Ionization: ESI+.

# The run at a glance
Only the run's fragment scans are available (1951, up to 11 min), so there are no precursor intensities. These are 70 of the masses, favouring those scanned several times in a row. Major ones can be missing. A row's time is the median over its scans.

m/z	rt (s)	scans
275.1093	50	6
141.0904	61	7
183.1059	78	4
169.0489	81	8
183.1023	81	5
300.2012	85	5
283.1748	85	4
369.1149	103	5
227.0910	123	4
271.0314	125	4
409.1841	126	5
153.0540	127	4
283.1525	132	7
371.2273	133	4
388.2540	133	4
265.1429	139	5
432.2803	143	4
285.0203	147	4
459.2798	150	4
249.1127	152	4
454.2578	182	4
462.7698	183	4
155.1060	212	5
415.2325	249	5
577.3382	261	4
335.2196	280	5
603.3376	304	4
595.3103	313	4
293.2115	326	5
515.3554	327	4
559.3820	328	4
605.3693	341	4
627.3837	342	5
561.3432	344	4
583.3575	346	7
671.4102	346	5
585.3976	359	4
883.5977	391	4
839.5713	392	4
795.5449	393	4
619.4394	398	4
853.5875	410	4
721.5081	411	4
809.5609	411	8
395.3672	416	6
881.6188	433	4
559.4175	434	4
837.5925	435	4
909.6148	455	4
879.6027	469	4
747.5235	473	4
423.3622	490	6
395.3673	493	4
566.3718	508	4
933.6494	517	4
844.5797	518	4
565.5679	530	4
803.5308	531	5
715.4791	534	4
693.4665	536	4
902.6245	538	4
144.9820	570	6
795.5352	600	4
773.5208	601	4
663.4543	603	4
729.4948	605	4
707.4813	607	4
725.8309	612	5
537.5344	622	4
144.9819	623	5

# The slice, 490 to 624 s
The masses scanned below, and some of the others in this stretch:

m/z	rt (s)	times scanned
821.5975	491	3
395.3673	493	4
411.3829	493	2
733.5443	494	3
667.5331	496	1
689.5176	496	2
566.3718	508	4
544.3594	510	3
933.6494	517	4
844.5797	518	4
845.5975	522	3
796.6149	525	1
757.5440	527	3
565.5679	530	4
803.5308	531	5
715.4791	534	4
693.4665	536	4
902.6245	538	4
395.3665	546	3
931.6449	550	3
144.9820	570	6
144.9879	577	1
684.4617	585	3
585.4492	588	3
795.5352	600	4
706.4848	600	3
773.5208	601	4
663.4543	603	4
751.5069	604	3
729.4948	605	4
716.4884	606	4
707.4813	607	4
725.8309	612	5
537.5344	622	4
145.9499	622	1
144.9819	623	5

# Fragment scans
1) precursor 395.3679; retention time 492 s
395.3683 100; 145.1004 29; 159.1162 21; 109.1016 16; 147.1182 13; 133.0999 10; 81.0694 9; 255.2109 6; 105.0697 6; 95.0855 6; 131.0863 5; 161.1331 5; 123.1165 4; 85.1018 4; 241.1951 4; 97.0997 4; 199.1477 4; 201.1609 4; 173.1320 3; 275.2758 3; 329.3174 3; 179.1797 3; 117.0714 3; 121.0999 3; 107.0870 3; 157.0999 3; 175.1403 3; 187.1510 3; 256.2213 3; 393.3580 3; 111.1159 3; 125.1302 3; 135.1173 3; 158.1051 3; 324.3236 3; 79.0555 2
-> Small ions: 173.1320 C13H17+, 159.1162 C12H15+, 157.0999 C12H13+, 145.1004 C11H13+, 133.0999 C10H13+, 123.1165 C9H15+, 121.0999 C9H13+, 111.1159 C8H15+, 105.0697 C8H9+, 95.0855 C7H11+, 81.0694 C6H9+. No formula scored well. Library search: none.

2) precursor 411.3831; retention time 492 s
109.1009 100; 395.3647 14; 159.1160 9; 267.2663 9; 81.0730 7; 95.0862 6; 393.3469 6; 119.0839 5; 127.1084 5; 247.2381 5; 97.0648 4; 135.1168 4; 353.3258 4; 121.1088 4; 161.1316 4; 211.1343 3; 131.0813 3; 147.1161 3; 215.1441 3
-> Ion C26H51O3+, likely [M+H]+ of C26H50O3; structure open.
Possible structures for C26H50O3 [M+H]+ (probability):
  4-(oxolan-2-yl)butan-2-yl octadecanoate, CCCCCCCCCCCCCCCCCC(=O)OC(C)CCC1CCCO1 0.14
  octyl (Z,12R)-12-hydroxyoctadec-9-enoate, CCCCCCCCOC(=O)CCCCCCCC=CCC(O)CCCCCC 0.05
  none of these 0.81
Peaks:
  267.2663 = C18H35O+ loss of C8H16O2
  159.1160 = C12H15+
  109.1009 = C8H13+
  97.0648 = C6H9O+

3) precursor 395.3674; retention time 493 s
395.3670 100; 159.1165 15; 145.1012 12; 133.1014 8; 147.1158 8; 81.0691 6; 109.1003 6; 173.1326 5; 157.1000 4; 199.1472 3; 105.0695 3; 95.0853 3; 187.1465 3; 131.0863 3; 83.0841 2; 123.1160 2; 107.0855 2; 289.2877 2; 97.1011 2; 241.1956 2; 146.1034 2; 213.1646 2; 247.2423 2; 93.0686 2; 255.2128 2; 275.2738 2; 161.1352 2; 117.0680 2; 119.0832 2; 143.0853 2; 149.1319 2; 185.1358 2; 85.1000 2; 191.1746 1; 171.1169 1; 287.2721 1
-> Ion formula probably C29H47+. Class: Steroids and steroid derivatives.
Possible structures (probability):
  Ikshusterol, CCC(CCC(C)C1CCC2C3C(O)C=C4CC(O)CCC4(C)C3CCC12C)C(C)C as [M+H-2H2O]+ 0.19
  Stigmast-4-ene-3,6-diol, CCC(CCC(C)C1CCC2C3CC(O)C4=CC(O)CCC4(C)C3CCC12C)C(C)C as [M+H-2H2O]+ 0.04
  CCC(CCC(C)C1CCC2C3C=CC4=CC=CCC4(C)C3CCC12C)C(C)C as [M+H]+ 0.04
  none of these 0.73
Peaks:
  395.3670 = C29H47+ precursor
  289.2877 = C21H37+ loss of C8H10
  287.2721 = C21H35+ loss of C8H12
  199.1472 = C15H19+ loss of C14H28
  187.1465 = C14H19+
  173.1326 = C13H17+
  171.1169 = C13H15+
  159.1165 = C12H15+
  157.1000 = C12H13+
  149.1319 = C11H17+
  147.1158 = C11H15+
  145.1012 = C11H13+
  143.0853 = C11H11+
  133.1014 = C10H13+
  123.1160 = C9H15+
  109.1003 = C8H13+
  107.0855 = C8H11+
  105.0695 = C8H9+
  97.1011 = C7H13+
  95.0853 = C7H11+
  93.0686 = C7H9+
  85.1000 = C6H13+
  81.0691 = C6H9+

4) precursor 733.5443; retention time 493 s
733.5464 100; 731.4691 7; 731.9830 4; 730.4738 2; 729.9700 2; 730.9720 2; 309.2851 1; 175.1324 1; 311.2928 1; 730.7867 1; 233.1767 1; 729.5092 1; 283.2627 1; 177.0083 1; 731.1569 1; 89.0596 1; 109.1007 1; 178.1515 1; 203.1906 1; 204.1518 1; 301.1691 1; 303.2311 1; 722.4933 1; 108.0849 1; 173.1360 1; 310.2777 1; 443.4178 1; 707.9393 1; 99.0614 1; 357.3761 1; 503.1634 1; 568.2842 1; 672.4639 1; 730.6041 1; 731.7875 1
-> Small ions: 109.1007 C8H13+, 89.0596 C4H9O2+. No formula scored well. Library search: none.

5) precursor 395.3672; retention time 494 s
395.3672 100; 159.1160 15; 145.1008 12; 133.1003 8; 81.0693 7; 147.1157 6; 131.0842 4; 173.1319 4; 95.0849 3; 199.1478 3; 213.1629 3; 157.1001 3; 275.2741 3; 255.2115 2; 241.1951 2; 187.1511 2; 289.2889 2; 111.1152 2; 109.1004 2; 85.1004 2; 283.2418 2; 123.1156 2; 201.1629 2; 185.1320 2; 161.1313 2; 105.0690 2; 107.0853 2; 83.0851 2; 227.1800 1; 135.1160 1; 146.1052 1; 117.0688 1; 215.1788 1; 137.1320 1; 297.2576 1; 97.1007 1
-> Ion formula probably C29H47+. Class: Steroids and steroid derivatives.
Possible structures (probability):
  Ikshusterol, CCC(CCC(C)C1CCC2C3C(O)C=C4CC(O)CCC4(C)C3CCC12C)C(C)C as [M+H-2H2O]+ 0.19
  Stigmast-4-ene-3,6-diol, CCC(CCC(C)C1CCC2C3CC(O)C4=CC(O)CCC4(C)C3CCC12C)C(C)C as [M+H-2H2O]+ 0.04
  CCC(CCC(C)C1CCC2C3C=CC4=CC=CCC4(C)C3CCC12C)C(C)C as [M+H]+ 0.04
  none of these 0.73
Peaks:
  395.3672 = C29H47+ precursor
  297.2576 = C22H33+ loss of C7H14
  289.2889 = C21H37+ loss of C8H10
  283.2418 = C21H31+ loss of C8H16
  215.1788 = C16H23+ loss of C13H24
  213.1629 = C16H21+ loss of C13H26
  201.1629 = C15H21+ loss of C14H26
  199.1478 = C15H19+ loss of C14H28
  185.1320 = C14H17+
  173.1319 = C13H17+
  161.1313 = C12H17+
  159.1160 = C12H15+
  157.1001 = C12H13+
  147.1157 = C11H15+
  145.1008 = C11H13+
  137.1320 = C10H17+
  135.1160 = C10H15+
  133.1003 = C10H13+
  131.0842 = C10H11+
  123.1156 = C9H15+
  117.0688 = C9H9+
  109.1004 = C8H13+
  107.0853 = C8H11+
  105.0690 = C8H9+
  97.1007 = C7H13+
  95.0849 = C7H11+
  85.1004 = C6H13+
  83.0851 = C6H11+
  81.0693 = C6H9+

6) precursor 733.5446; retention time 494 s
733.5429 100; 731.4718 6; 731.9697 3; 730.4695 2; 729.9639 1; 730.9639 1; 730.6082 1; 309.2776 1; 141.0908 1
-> Ion formula probably C38H78NaO11+. Another ion of the same compound would help confirm this.

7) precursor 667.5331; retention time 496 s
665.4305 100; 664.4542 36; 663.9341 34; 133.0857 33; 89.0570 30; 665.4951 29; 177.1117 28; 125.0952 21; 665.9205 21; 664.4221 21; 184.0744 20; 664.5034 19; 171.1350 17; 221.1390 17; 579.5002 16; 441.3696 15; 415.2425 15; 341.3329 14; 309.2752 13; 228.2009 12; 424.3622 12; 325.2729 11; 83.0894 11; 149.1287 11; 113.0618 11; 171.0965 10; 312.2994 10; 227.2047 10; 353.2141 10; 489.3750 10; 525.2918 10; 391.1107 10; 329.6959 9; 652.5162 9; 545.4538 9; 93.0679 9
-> Ion formula probably C36H75O10+. A better scan would help confirm this. Much of the strong signal is not assigned to this ion.

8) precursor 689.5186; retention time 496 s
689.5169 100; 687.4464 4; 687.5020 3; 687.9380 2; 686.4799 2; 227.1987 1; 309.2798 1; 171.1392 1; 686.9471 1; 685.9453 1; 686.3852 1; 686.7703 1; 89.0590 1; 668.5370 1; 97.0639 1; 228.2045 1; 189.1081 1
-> Ion formula probably C36H74NaO10+. Another ion of the same compound would help confirm this.

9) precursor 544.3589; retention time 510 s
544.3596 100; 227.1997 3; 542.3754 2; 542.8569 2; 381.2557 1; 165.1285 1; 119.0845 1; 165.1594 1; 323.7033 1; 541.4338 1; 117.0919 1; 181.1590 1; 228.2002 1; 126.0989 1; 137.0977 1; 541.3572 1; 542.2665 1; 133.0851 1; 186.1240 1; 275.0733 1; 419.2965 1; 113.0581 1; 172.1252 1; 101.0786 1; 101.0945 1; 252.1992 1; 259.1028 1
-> Small ions: 133.0851 C6H13O3+, 119.0845 C9H11+. No formula scored well. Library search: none.

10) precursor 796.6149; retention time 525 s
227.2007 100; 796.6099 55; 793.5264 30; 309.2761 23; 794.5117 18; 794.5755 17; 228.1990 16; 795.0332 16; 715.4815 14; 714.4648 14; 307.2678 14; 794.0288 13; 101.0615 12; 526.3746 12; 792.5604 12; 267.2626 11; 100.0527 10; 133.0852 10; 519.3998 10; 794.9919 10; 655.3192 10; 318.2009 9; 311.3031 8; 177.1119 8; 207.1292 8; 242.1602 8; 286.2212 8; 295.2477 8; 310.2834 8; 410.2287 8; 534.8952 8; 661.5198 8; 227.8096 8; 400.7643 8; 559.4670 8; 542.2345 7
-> The ion is C42H86NO12+. A better scan would help confirm this.

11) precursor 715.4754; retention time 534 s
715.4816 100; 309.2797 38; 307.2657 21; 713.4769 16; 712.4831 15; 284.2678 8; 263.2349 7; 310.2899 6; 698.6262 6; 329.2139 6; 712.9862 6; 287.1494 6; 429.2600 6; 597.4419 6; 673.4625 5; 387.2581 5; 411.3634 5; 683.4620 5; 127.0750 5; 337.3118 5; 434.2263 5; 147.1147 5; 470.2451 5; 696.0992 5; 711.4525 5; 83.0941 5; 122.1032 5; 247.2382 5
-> Precursor loses C2H2O to 673.4625. Small ions: 127.0750 C7H11O2+. No formula scored well. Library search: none.

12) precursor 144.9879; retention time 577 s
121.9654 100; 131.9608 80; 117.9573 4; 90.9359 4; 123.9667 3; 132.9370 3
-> Likely inorganic or metal-containing ion.

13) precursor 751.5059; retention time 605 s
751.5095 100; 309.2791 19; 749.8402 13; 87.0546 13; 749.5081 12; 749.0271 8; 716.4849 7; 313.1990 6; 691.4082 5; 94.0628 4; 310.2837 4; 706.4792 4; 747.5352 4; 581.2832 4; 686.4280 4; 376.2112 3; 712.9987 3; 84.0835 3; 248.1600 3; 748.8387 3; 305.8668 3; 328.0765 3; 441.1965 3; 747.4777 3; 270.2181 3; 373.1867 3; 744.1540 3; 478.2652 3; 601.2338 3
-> Precursor loses CH3NO to 706.4792. Small ions: 87.0546 C3H7N2O+. No formula scored well. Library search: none.

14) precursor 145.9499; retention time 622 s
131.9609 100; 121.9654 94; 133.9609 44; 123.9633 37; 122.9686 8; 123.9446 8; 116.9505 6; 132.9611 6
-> Likely inorganic or metal-containing ion.

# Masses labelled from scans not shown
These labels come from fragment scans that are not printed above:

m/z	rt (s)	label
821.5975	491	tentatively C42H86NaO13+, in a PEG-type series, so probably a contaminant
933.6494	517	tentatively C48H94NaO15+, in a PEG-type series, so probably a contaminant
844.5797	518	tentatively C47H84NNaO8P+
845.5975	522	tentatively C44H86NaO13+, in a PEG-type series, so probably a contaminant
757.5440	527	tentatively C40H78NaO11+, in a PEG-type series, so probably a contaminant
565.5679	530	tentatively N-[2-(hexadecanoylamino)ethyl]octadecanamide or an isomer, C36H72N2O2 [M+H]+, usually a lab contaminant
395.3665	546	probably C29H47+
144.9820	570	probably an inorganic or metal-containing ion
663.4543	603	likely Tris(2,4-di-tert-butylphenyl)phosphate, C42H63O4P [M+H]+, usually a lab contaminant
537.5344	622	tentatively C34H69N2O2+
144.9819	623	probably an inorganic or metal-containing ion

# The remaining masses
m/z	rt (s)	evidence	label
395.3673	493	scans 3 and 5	tentatively C29H47+
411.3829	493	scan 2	probably C26H50O3 [M+H]+
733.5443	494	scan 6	tentatively C38H78NaO11+, in a PEG-type series, so probably a contaminant
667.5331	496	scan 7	tentatively C36H75O10+ (the spectrum may be mixed)
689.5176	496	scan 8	tentatively C36H74NaO10+, in a PEG-type series, so probably a contaminant
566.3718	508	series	probably an ethoxylated polymer, in a series 44.026 Da apart in neutral mass
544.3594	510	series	probably an ethoxylated polymer, in a series 44.026 Da apart in neutral mass
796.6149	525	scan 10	probably C42H86NO12+
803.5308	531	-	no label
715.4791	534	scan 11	no label
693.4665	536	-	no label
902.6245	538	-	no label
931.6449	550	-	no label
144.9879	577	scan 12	probably an inorganic or metal-containing ion
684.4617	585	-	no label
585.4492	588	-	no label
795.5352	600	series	probably an ethoxylated polymer, in a series 44.026 Da apart in neutral mass
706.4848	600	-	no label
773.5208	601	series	probably an ethoxylated polymer, in a series 44.026 Da apart in neutral mass
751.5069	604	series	probably an ethoxylated polymer, in a series 44.026 Da apart in neutral mass
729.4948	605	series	probably an ethoxylated polymer, in a series 44.026 Da apart in neutral mass
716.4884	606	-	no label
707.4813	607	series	probably an ethoxylated polymer, in a series 44.026 Da apart in neutral mass
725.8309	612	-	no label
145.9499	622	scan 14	probably an inorganic or metal-containing ion